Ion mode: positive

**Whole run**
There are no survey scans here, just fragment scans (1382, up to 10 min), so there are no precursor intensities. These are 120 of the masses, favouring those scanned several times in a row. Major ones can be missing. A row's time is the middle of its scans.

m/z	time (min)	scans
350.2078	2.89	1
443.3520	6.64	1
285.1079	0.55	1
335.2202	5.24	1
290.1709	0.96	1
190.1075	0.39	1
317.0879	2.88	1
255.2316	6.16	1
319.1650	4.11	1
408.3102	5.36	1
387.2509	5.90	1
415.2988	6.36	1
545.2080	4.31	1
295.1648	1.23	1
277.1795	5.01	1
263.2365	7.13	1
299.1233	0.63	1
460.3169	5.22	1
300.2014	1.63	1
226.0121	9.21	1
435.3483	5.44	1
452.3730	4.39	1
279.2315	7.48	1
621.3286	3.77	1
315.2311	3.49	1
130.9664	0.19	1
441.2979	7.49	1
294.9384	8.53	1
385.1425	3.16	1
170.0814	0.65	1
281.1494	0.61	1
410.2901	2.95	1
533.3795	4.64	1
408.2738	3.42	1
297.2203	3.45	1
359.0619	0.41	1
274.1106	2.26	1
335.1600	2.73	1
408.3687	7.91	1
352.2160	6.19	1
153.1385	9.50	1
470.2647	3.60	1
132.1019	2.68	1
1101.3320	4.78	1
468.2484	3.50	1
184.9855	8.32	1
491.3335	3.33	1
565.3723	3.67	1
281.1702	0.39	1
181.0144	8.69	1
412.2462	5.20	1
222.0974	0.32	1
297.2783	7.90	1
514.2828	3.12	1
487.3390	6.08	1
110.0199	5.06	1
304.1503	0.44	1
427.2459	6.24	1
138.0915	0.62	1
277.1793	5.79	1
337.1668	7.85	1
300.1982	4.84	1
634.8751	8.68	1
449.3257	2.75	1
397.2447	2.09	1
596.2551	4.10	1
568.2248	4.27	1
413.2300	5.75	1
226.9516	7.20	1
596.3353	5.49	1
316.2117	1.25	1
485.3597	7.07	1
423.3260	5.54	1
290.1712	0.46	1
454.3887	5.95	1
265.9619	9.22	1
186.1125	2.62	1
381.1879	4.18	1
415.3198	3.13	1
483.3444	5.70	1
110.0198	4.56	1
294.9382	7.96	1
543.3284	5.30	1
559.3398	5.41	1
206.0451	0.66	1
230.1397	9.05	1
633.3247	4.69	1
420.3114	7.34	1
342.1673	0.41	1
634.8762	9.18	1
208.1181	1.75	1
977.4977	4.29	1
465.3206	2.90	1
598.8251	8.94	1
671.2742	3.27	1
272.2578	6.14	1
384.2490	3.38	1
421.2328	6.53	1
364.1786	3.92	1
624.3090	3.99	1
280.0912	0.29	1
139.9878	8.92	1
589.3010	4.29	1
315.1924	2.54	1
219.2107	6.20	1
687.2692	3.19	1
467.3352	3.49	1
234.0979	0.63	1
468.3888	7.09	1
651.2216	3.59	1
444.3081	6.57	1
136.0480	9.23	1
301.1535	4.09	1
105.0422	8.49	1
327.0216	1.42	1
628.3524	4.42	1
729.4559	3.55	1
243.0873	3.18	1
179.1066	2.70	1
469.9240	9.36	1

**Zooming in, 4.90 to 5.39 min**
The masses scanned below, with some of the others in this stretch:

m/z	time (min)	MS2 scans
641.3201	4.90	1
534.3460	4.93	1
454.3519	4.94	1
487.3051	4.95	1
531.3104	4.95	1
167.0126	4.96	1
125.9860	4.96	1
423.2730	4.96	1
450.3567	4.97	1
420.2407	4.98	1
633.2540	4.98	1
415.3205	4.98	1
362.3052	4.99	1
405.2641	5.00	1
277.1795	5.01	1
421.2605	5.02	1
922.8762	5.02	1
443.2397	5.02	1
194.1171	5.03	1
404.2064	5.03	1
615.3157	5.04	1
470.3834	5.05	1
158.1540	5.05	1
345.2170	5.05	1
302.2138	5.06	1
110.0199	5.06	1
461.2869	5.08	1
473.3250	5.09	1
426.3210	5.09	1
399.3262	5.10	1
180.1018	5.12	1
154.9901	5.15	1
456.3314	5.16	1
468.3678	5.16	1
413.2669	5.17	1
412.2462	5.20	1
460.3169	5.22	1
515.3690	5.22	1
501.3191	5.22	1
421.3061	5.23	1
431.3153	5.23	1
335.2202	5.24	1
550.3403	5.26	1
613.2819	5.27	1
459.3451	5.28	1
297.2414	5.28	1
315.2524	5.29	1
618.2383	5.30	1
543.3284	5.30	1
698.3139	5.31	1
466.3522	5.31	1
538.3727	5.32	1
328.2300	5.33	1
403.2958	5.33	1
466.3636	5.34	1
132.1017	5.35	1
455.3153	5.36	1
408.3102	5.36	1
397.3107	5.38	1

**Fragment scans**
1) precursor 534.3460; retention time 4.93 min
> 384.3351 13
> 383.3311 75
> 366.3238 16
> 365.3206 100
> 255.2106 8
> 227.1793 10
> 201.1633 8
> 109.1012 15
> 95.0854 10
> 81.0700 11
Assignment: Fragments with one fitting formula: 109.1012 C8H13+, 95.0854 C7H11+, 81.0700 C6H9+.

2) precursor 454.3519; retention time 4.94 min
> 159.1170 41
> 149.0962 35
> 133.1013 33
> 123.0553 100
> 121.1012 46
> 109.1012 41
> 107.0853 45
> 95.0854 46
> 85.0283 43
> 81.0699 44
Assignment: C26H48NO5+; most likely C26H44O5 as [M+NH4]+. No structure assigned. Confidence 0.85.
Annotated peaks:
  m/z 159.1170 C12H15+
  m/z 149.0962 C10H13O+
  m/z 133.1013 C10H13+
  m/z 121.1012 C9H13+
  m/z 109.1012 C8H13+
  m/z 107.0853 C8H11+
  m/z 95.0854 C7H11+
  m/z 85.0283 C4H5O2+
  m/z 81.0699 C6H9+

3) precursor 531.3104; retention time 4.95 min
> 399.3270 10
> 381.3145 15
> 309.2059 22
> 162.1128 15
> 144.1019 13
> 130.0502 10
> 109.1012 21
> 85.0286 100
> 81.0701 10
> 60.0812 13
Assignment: Fragments with one fitting formula: 162.1128 C7H16NO3+, 130.0502 C5H8NO3+, 109.1012 C8H13+, 85.0286 C4H5O2+, 81.0701 C6H9+, 60.0812 C3H10N+.

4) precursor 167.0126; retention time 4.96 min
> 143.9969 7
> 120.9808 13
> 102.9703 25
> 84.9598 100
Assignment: Likely inorganic or metal-containing ion. Confidence 0.80.

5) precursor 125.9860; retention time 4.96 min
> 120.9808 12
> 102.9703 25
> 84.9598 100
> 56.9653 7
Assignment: Reads as calcium adduct ion (CaC3H4NO2+). Confidence 0.65.

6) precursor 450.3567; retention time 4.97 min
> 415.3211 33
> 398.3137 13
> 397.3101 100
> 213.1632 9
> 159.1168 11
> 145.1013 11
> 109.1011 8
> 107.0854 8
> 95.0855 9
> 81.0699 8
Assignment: C27H48NO4+; most likely C27H44O4 as [M+NH4]+. No structure assigned. Confidence 0.90. Likely class: Steroids and steroid derivatives.
Annotated peaks:
  m/z 415.3211 C27H43O3+ loss of H2O + NH3
  m/z 397.3101 C27H41O2+ loss of 2 H2O + NH3
  m/z 213.1632 C16H21+
  m/z 159.1168 C12H15+
  m/z 145.1013 C11H13+
  m/z 109.1011 C8H13+
  m/z 107.0854 C8H11+
  m/z 95.0855 C7H11+
  m/z 81.0699 C6H9+
Structure candidates for C27H44O4 [M+NH4]+, most likely first:
  3beta,7alpha-Dihydroxy-5-cholestenoate, CC(CCCC(C)C1CCC2C3C(O)C=C4CC(O)CCC4(C)C3CCC12C)C(=O)O: 0.17
  CC(CCCC(C)C1CCC2C3=CCC4CC(O)CCC4(C)C3CC(O)C21C)C(=O)O (in silico): 0.03
  not listed: 0.80

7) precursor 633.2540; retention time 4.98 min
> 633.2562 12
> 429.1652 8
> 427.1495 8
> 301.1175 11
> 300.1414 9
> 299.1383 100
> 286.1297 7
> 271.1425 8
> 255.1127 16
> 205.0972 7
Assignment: Tentative composition C33H37N4O9+. Confidence 0.66.
Annotated peaks:
  m/z 633.2562 precursor
  m/z 429.1652 C22H25N2O7+
  m/z 427.1495 C22H23N2O7+
  m/z 301.1175 C16H17N2O4+
  m/z 299.1383 C17H19N2O3+
  m/z 286.1297 C13H20NO6+
  m/z 255.1127 C15H15N2O2+
  m/z 205.0972 C11H13N2O2+

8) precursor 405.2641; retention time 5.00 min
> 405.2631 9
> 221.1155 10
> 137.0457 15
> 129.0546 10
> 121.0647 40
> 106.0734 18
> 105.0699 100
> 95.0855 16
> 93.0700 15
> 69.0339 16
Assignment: C24H37O5+; most likely C24H36O5 as [M+H]+. No structure assigned. Confidence 0.77. Likely class: Steroids and steroid derivatives.
Annotated peaks:
  m/z 405.2631 precursor
  m/z 129.0546 C6H9O3+
  m/z 121.0647 C8H9O+
  m/z 105.0699 C8H9+
  m/z 95.0855 C7H11+
  m/z 93.0700 C7H9+
  m/z 69.0339 C4H5O+
Structure candidates for C24H36O5 [M+H]+, most likely first:
  2beta,3beta-Dihydroxy-6-oxo-5alpha-chol-7-en-24-oic acid, CC(CCC(=O)O)C1CCC2C3=CC(=O)C4CC(O)C(O)CC4(C)C3CCC21C: 0.10
  3alpha,11-Dihydroxy-12-oxo-5beta-chol-9(11)-en-24-oic Acid, CC(CCC(=O)O)C1CCC2C3CCC4CC(O)CCC4(C)C3=C(O)C(=O)C12C: 0.07
  3alpha-Hydroxy-1,7-dioxo-5beta-cholan-24-oic Acid, CC(CCC(=O)O)C1CCC2C3C(=O)CC4CC(O)CC(=O)C4(C)C3CCC12C: 0.06
  CC(CCC(=O)O)C1CCC2C3C(=O)C(O)C4CC(=O)CCC4(C)C3CCC12C: 0.04
  not listed: 0.73

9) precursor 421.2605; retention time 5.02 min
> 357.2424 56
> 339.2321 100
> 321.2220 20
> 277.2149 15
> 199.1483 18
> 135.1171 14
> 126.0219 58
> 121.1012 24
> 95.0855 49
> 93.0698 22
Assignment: C24H37O6+; most likely C24H36O6 as [M+H]+. No structure assigned. Confidence 0.86. Likely class: Steroids and steroid derivatives.
Annotated peaks:
  m/z 357.2424 C23H33O3+ loss of CH2O2 + H2O
  m/z 339.2321 C23H31O2+
  m/z 321.2220 C23H29O+
  m/z 277.2149 C18H29O2+
  m/z 199.1483 C15H19+
  m/z 135.1171 C10H15+
  m/z 121.1012 C9H13+
  m/z 95.0855 C7H11+
  m/z 93.0698 C7H9+

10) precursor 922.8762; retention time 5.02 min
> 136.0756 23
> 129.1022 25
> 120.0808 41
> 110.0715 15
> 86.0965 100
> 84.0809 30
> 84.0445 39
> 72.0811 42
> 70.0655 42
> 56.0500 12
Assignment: Fragments with one fitting formula: 120.0808 C8H10N+, 86.0965 C5H12N+, 84.0809 C5H10N+, 84.0445 C4H6NO+, 72.0811 C4H10N+, 70.0655 C4H8N+, 56.0500 C3H6N+.

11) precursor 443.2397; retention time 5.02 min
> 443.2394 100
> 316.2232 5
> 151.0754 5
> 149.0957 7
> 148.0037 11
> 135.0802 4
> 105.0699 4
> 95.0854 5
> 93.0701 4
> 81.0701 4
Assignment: C24H36NaO6+; most likely C24H36O6 as [M+Na]+. No structure assigned. Confidence 0.83. Likely class: Steroids and steroid derivatives. Another ion of the same compound would help confirm this.
Annotated peaks:
  m/z 443.2394 precursor
  m/z 151.0754 C9H11O2+
  m/z 149.0957 C10H13O+
  m/z 135.0802 C9H11O+
  m/z 105.0699 C8H9+
  m/z 95.0854 C7H11+
  m/z 93.0701 C7H9+
  m/z 81.0701 C6H9+

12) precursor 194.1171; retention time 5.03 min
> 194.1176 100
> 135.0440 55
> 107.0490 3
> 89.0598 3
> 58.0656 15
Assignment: [M]+ of C11H16NO2; best candidate, uncertain: (4-carboxyphenyl)methyl-trimethylazanium, C[N+](C)(C)Cc1ccc(C(=O)O)cc1. Confidence 0.58.
Annotated peaks:
  m/z 194.1176 precursor
  m/z 135.0440 C8H7O2+ loss of C3H9N
  m/z 107.0490 C7H7O+ loss of C4H9NO
  m/z 58.0656 C3H8N+
Structure candidates for C11H16NO2 [M]+, most likely first:
  (4-carboxyphenyl)methyl-trimethylazanium, C[N+](C)(C)Cc1ccc(C(=O)O)cc1: 0.58
  (3-carboxyphenyl)methyl-trimethylazanium, C[N+](C)(C)Cc1cccc(C(=O)O)c1: 0.06
  not listed: 0.36

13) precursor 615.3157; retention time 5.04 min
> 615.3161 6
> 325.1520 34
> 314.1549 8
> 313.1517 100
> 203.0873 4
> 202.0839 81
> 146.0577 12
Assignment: [M+Na]+ of C33H44N4O6, probably Urobilinogen, CCC1=C(C)C(Cc2[nH]c(Cc3[nH]c(CC4NC(=O)C(C)=C4CC)c(C)c3CCC(=O)O)c(CCC(=O)O)c2C)NC1=O. Confidence 0.73. Likely class: Tetrapyrroles and derivatives.
Annotated peaks:
  m/z 615.3161 precursor
  m/z 202.0839 C10H13NNaO2+
  m/z 146.0577 C7H9NNaO+
Structure candidates for C33H44N4O6 [M+Na]+, most likely first:
  Urobilinogen, CCC1=C(C)C(Cc2[nH]c(Cc3[nH]c(CC4NC(=O)C(C)=C4CC)c(C)c3CCC(=O)O)c(CCC(=O)O)c2C)NC1=O: 0.73
  CCC1=C(C)C(Cc2[nH]c(Cc3[nH]c(CC4NC(=O)C(CC)=C4C)c(C)c3CCC(=O)O)c(CCC(=O)O)c2C)NC1=O: 0.08
  not listed: 0.19

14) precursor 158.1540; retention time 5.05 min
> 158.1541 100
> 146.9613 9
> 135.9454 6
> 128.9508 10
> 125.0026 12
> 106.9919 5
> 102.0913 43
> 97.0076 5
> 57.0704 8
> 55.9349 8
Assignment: C9H20NO+; most likely C9H19NO as [M+H]+. No structure assigned.

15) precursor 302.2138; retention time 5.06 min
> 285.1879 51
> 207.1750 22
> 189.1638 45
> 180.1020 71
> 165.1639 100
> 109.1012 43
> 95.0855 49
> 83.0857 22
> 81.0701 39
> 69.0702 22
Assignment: Tentative composition C16H32NO2S+. A better scan would help confirm this. Confidence 0.89.
Annotated peaks:
  m/z 285.1879 C16H29O2S+ loss of NH3
  m/z 207.1750 C14H23O+
  m/z 189.1638 C14H21+
  m/z 165.1639 C12H21+
  m/z 109.1012 C8H13+
  m/z 95.0855 C7H11+
  m/z 83.0857 C6H11+
  m/z 81.0701 C6H9+
  m/z 69.0702 C5H9+

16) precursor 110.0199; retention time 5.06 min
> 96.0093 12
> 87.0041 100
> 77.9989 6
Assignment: Likely inorganic or metal-containing ion. A better scan would help confirm this. Confidence 0.90.

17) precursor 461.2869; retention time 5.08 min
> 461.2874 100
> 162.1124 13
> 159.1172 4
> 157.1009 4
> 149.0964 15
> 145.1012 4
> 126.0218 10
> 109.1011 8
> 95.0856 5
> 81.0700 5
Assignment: The ion is C25H42NaO6+. Another ion of the same compound would help confirm this. Confidence 0.98.
Annotated peaks:
  m/z 461.2874 precursor
  m/z 159.1172 C12H15+
  m/z 157.1009 C12H13+
  m/z 149.0964 C10H13O+
  m/z 145.1012 C11H13+
  m/z 109.1011 C8H13+
  m/z 95.0856 C7H11+
  m/z 81.0700 C6H9+

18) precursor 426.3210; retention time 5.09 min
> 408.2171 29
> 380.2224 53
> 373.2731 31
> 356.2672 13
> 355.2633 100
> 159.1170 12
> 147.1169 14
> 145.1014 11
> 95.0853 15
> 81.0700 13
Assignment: [M+NH4]+ of C24H40O5; best candidate, uncertain: Muricholic acid, CC(CCC(=O)O)C1CCC2C3C(O)C(O)C4CC(O)CCC4(C)C3CCC12C. Confidence 0.51. Likely class: Steroids and steroid derivatives.
Annotated peaks:
  m/z 373.2731 C24H37O3+ loss of 2 H2O + NH3
  m/z 355.2633 C24H35O2+
  m/z 159.1170 C12H15+
  m/z 147.1169 C11H15+
  m/z 145.1014 C11H13+
  m/z 95.0853 C7H11+
  m/z 81.0700 C6H9+
Structure candidates for C24H40O5 [M+NH4]+, most likely first:
  Muricholic acid, CC(CCC(=O)O)C1CCC2C3C(O)C(O)C4CC(O)CCC4(C)C3CCC12C: 0.51
  3beta,5alpha,6beta-Trihydroxycholan-24-oic Acid, CC(CCC(=O)O)C1CCC2C3CC(O)C4(O)CC(O)CCC4(C)C3CCC12C: 0.05
  CC(CCC(=O)O)C1CCC2C3C(O)CC4CC(O)CCC4(C)C3C(O)CC12C: 0.05
  CC(CCC(=O)O)C1CC2C3C(O)CC4CC(O)CCC4(C)C3CC(O)C2(C)C1: 0.04
  avicholic acid, CC(CCC(=O)O)C1C(O)CC2C3C(O)CC4CC(O)CCC4(C)C3CCC21C: 0.04
  not listed: 0.31

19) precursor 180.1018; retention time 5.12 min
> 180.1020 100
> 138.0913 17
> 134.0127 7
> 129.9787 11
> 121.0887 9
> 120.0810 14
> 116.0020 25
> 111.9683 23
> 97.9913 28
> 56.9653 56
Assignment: The ion is C10H14NO2+. Some main peaks are unassigned, so the spectrum may be mixed.

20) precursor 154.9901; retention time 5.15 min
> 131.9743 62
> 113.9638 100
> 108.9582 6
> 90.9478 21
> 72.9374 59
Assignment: Likely inorganic or metal-containing ion. Confidence 0.80.

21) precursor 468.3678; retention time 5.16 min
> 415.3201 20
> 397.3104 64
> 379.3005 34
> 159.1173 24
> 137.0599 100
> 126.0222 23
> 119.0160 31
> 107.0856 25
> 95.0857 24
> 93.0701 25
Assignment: [M+NH4]+ of C27H46O5; best candidate, uncertain: trihydroxycholestanoic acid, CC(CCCC(C)C1CCC2C3C(O)CC4CC(O)CCC4(C)C3CC(O)C12C)C(=O)O. Confidence 0.65. Likely class: Steroids and steroid derivatives. A better scan would help confirm this.
Annotated peaks:
  m/z 415.3201 C27H43O3+ loss of 2 H2O + NH3
  m/z 397.3104 C27H41O2+
  m/z 379.3005 C27H39O+
  m/z 159.1173 C12H15+
  m/z 137.0599 C8H9O2+
  m/z 107.0856 C8H11+
  m/z 95.0857 C7H11+
  m/z 93.0701 C7H9+
Structure candidates for C27H46O5 [M+NH4]+, most likely first:
  trihydroxycholestanoic acid, CC(CCCC(C)C1CCC2C3C(O)CC4CC(O)CCC4(C)C3CC(O)C12C)C(=O)O: 0.65
  CC(CCCC(C)C1CC(O)C2C3C(O)CC4CC(O)CCC4(C)C3CCC12C)C(=O)O: 0.03
  not listed: 0.32

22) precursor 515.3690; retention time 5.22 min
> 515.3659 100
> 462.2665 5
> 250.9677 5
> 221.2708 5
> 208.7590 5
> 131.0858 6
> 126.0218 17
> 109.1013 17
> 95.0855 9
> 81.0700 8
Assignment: Fragments with one fitting formula: 131.0858 C10H11+, 109.1013 C8H13+, 95.0855 C7H11+, 81.0700 C6H9+.

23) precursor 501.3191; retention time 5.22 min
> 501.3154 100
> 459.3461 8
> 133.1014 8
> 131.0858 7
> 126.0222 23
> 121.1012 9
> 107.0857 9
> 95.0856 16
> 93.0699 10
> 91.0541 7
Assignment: Fragments with one fitting formula: 133.1014 C10H13+, 131.0858 C10H11+, 121.1012 C9H13+, 107.0857 C8H11+, 95.0856 C7H11+, 93.0699 C7H9+, 91.0541 C7H7+.

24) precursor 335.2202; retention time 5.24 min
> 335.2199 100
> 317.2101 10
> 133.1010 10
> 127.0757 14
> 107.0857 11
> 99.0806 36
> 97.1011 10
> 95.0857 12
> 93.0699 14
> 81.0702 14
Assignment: Tentative composition C20H31O4+. Confidence 0.75.
Annotated peaks:
  m/z 335.2199 precursor
  m/z 317.2101 C20H29O3+ loss of H2O
  m/z 133.1010 C10H13+
  m/z 127.0757 C7H11O2+
  m/z 107.0857 C8H11+
  m/z 99.0806 C6H11O+
  m/z 97.1011 C7H13+
  m/z 95.0857 C7H11+
  m/z 93.0699 C7H9+
  m/z 81.0702 C6H9+

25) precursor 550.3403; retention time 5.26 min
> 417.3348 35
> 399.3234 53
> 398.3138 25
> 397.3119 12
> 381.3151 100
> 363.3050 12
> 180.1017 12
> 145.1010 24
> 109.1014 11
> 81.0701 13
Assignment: C27H52NO8S+; most likely C27H48O8S as [M+NH4]+. No structure assigned.

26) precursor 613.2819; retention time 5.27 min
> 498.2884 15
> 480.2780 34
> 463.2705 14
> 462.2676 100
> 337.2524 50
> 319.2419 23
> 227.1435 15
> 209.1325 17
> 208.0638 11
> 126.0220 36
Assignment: Tentatively 3-Sulfocholyltaurine, CC(CCC(=O)NCCS(=O)(=O)O)C1CCC2C3C(O)CC4CC(OS(=O)(=O)O)CCC4(C)C3CC(O)C12C or a related isomer (C26H45NO10S2, [M+NH4]+). Confidence 0.52. Likely class: Steroids and steroid derivatives.
Annotated peaks:
  m/z 462.2676 C22H40NO9+
  m/z 227.1435 C16H19O+
  m/z 208.0638 C7H14NO4S+
  m/z 126.0220 C2H8NO3S+
Structure candidates for C26H45NO10S2 [M+NH4]+, most likely first:
  3-Sulfocholyltaurine, CC(CCC(=O)NCCS(=O)(=O)O)C1CCC2C3C(O)CC4CC(OS(=O)(=O)O)CCC4(C)C3CC(O)C12C: 0.28
  CC(CCC(=O)NCCS(=O)(=O)O)C1CCC2C3C(OS(=O)(=O)O)CC4CC(O)CCC4(C)C3CC(O)C12C: 0.14
  CC(CCC(=O)NCCS(=O)(=O)O)C1CCC2C3C(O)CC4CC(O)CCC4(C)C3CC(OS(=O)(=O)O)C12C (in silico): 0.03
  not listed: 0.55

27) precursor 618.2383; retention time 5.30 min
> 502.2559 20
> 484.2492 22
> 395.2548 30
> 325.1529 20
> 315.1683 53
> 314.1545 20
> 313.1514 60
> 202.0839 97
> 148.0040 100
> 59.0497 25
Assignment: Tentatively CC(CCC(=O)NCCS(=O)(=O)O)C1CCC2C3C(OS(=O)(=O)O)C(O)C4CC(O)CCC4(C)C3CCC12C or a related isomer (C26H45NO10S2, [M+Na]+). Confidence 0.50. Likely class: Steroids and steroid derivatives.
Annotated peaks:
  m/z 313.1514 C13H29O4S2+
  m/z 202.0839 C10H13NNaO2+
  m/z 59.0497 C3H7O+

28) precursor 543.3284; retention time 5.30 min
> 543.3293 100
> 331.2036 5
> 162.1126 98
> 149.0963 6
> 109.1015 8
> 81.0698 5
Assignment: The ion is C30H48NaO7+. Another ion of the same compound would help confirm this.

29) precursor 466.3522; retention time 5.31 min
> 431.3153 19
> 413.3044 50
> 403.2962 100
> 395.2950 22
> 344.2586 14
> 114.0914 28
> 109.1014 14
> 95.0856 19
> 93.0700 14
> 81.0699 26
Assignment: The ion is C27H48NO5+. Confidence 0.94. Likely class: Steroids and steroid derivatives. A better scan would help confirm this.
Annotated peaks:
  m/z 431.3153 C27H43O4+ loss of H2O + NH3
  m/z 413.3044 C27H41O3+ loss of 2 H2O + NH3
  m/z 395.2950 C27H39O2+
  m/z 109.1014 C8H13+
  m/z 95.0856 C7H11+
  m/z 93.0700 C7H9+
  m/z 81.0699 C6H9+

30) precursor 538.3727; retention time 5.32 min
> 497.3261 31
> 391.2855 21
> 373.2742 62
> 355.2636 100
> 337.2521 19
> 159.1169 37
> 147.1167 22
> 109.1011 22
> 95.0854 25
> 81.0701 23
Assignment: C30H52NO7+; most likely C30H48O7 as [M+NH4]+. No structure assigned. Confidence 0.88. Likely class: Steroids and steroid derivatives.
Annotated peaks:
  m/z 391.2855 C24H39O4+
  m/z 373.2742 C24H37O3+
  m/z 159.1169 C12H15+
  m/z 147.1167 C11H15+
  m/z 109.1011 C8H13+
  m/z 95.0854 C7H11+
  m/z 81.0701 C6H9+

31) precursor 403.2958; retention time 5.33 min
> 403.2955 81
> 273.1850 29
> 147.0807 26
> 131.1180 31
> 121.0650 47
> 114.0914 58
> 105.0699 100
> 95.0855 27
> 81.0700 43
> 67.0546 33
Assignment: Tentative composition C24H39N2O3+. Another ion of the same compound would help confirm this. Confidence 0.80.
Annotated peaks:
  m/z 403.2955 precursor
  m/z 273.1850 C18H25O2+
  m/z 147.0807 C10H11O+
  m/z 131.1180 C6H15N2O+
  m/z 121.0650 C8H9O+
  m/z 114.0914 C6H12NO+
  m/z 105.0699 C8H9+
  m/z 95.0855 C7H11+
  m/z 81.0700 C6H9+
  m/z 67.0546 C5H7+

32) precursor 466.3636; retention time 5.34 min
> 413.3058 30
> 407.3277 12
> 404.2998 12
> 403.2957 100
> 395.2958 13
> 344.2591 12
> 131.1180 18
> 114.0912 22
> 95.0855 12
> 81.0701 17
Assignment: Candidate ion formulas, none certain: C26H48N3O4+, score 0.33. Fragments with one fitting formula: 131.1180 C6H15N2O+, 95.0855 C7H11+, 81.0701 C6H9+.

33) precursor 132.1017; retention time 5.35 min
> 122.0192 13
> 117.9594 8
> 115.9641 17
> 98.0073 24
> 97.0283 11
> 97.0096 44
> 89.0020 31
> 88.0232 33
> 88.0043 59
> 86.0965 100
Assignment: C6H14NO2+; most likely C6H13NO2 as [M+H]+. No structure assigned. Some main peaks are unassigned, so the spectrum may be mixed.

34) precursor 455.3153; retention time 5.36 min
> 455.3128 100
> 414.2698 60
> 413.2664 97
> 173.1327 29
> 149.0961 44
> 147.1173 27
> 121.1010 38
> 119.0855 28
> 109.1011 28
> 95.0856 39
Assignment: Fragments with one fitting formula: 173.1327 C13H17+, 147.1173 C11H15+, 121.1010 C9H13+, 119.0855 C9H11+, 109.1011 C8H13+, 95.0856 C7H11+.

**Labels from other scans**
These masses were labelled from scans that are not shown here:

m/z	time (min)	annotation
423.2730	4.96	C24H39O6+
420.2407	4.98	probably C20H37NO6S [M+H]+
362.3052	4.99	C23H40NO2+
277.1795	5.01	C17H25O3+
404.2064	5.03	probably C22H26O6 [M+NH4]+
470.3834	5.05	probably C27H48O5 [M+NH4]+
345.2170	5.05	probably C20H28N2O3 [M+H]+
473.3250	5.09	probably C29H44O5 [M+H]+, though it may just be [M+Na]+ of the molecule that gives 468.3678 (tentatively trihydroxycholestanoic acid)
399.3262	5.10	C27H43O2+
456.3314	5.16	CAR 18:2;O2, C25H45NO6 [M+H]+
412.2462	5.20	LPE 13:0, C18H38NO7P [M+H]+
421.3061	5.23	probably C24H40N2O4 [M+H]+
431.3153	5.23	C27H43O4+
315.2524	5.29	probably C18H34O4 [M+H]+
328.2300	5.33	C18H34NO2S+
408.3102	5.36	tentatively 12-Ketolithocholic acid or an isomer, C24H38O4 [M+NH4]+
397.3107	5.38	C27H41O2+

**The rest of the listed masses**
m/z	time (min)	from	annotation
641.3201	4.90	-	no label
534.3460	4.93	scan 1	no label
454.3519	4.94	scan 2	probably C26H44O5 [M+NH4]+
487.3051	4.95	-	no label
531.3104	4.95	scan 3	no label
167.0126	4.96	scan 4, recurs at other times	probably an inorganic or metal-containing ion (perhaps background, or a peak's tail)
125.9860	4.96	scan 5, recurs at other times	probably a calcium adduct ion (perhaps background, or a peak's tail)
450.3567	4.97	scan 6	probably C27H44O4 [M+NH4]+
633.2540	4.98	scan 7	tentatively C33H37N4O9+
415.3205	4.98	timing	probably [M+H-H2O]+ of the molecule that gives 450.3567 (C27H44O4)
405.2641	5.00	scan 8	probably C24H36O5 [M+H]+
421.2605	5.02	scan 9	probably C24H36O6 [M+H]+
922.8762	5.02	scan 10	no label
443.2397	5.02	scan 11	probably C24H36O6 [M+Na]+
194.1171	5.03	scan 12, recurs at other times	tentatively (4-carboxyphenyl)methyl-trimethylazanium, C11H16NO2 [M]+, usually a lab contaminant (perhaps background, or a peak's tail)
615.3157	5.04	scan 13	likely Urobilinogen, C33H44N4O6 [M+Na]+
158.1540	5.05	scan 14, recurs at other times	probably C9H19NO [M+H]+ (perhaps background, or a peak's tail)
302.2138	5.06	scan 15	tentatively C16H32NO2S+
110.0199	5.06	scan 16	probably an inorganic or metal-containing ion
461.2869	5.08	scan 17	probably C25H42NaO6+
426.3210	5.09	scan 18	tentatively Muricholic acid, C24H40O5 [M+NH4]+
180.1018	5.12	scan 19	probably C10H14NO2+ (the spectrum may be mixed)
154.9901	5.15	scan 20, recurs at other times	probably an inorganic or metal-containing ion (perhaps background, or a peak's tail)
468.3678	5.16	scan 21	tentatively trihydroxycholestanoic acid, C27H46O5 [M+NH4]+
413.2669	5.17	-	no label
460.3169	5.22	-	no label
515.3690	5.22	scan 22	no label
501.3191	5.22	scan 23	no label
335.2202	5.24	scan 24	tentatively C20H31O4+
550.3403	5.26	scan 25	probably C27H48O8S [M+NH4]+
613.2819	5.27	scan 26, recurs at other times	tentatively 3-Sulfocholyltaurine or an isomer, C26H45NO10S2 [M+NH4]+ (perhaps background, or a peak's tail)
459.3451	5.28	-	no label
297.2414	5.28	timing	probably [M+H-H2O]+ of the molecule that gives 315.2524 (C18H34O4)
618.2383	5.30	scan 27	tentatively CC(CCC(=O)NCCS(=O)(=O)O)C1CCC2C3C(OS(=O)(=O)O)C(O)C4CC(O)CCC4(C)C3CCC12C or an isomer, C26H45NO10S2 [M+Na]+
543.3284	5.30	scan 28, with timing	probably [M+Na]+ of the molecule that gives 538.3727 (C30H48O7)
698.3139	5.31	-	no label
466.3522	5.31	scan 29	probably C27H48NO5+
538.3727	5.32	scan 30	probably C30H48O7 [M+NH4]+
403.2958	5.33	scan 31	tentatively C24H39N2O3+
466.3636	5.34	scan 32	no label
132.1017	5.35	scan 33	probably C6H13NO2 [M+H]+ (the spectrum may be mixed)
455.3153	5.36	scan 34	no label

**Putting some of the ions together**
- At 4.97 min, 2 masses probably come from one molecule, C27H44O4: 450.3567 [M+NH4]+ and 415.3205 [M+H-H2O]+.
- At 5.29 min, 2 masses probably come from one molecule, C18H34O4: 315.2524 [M+H]+ and 297.2414 [M+H-H2O]+.
- At 5.32 min, 2 masses probably come from one molecule, C30H48O7: 538.3727 [M+NH4]+ and 543.3284 [M+Na]+.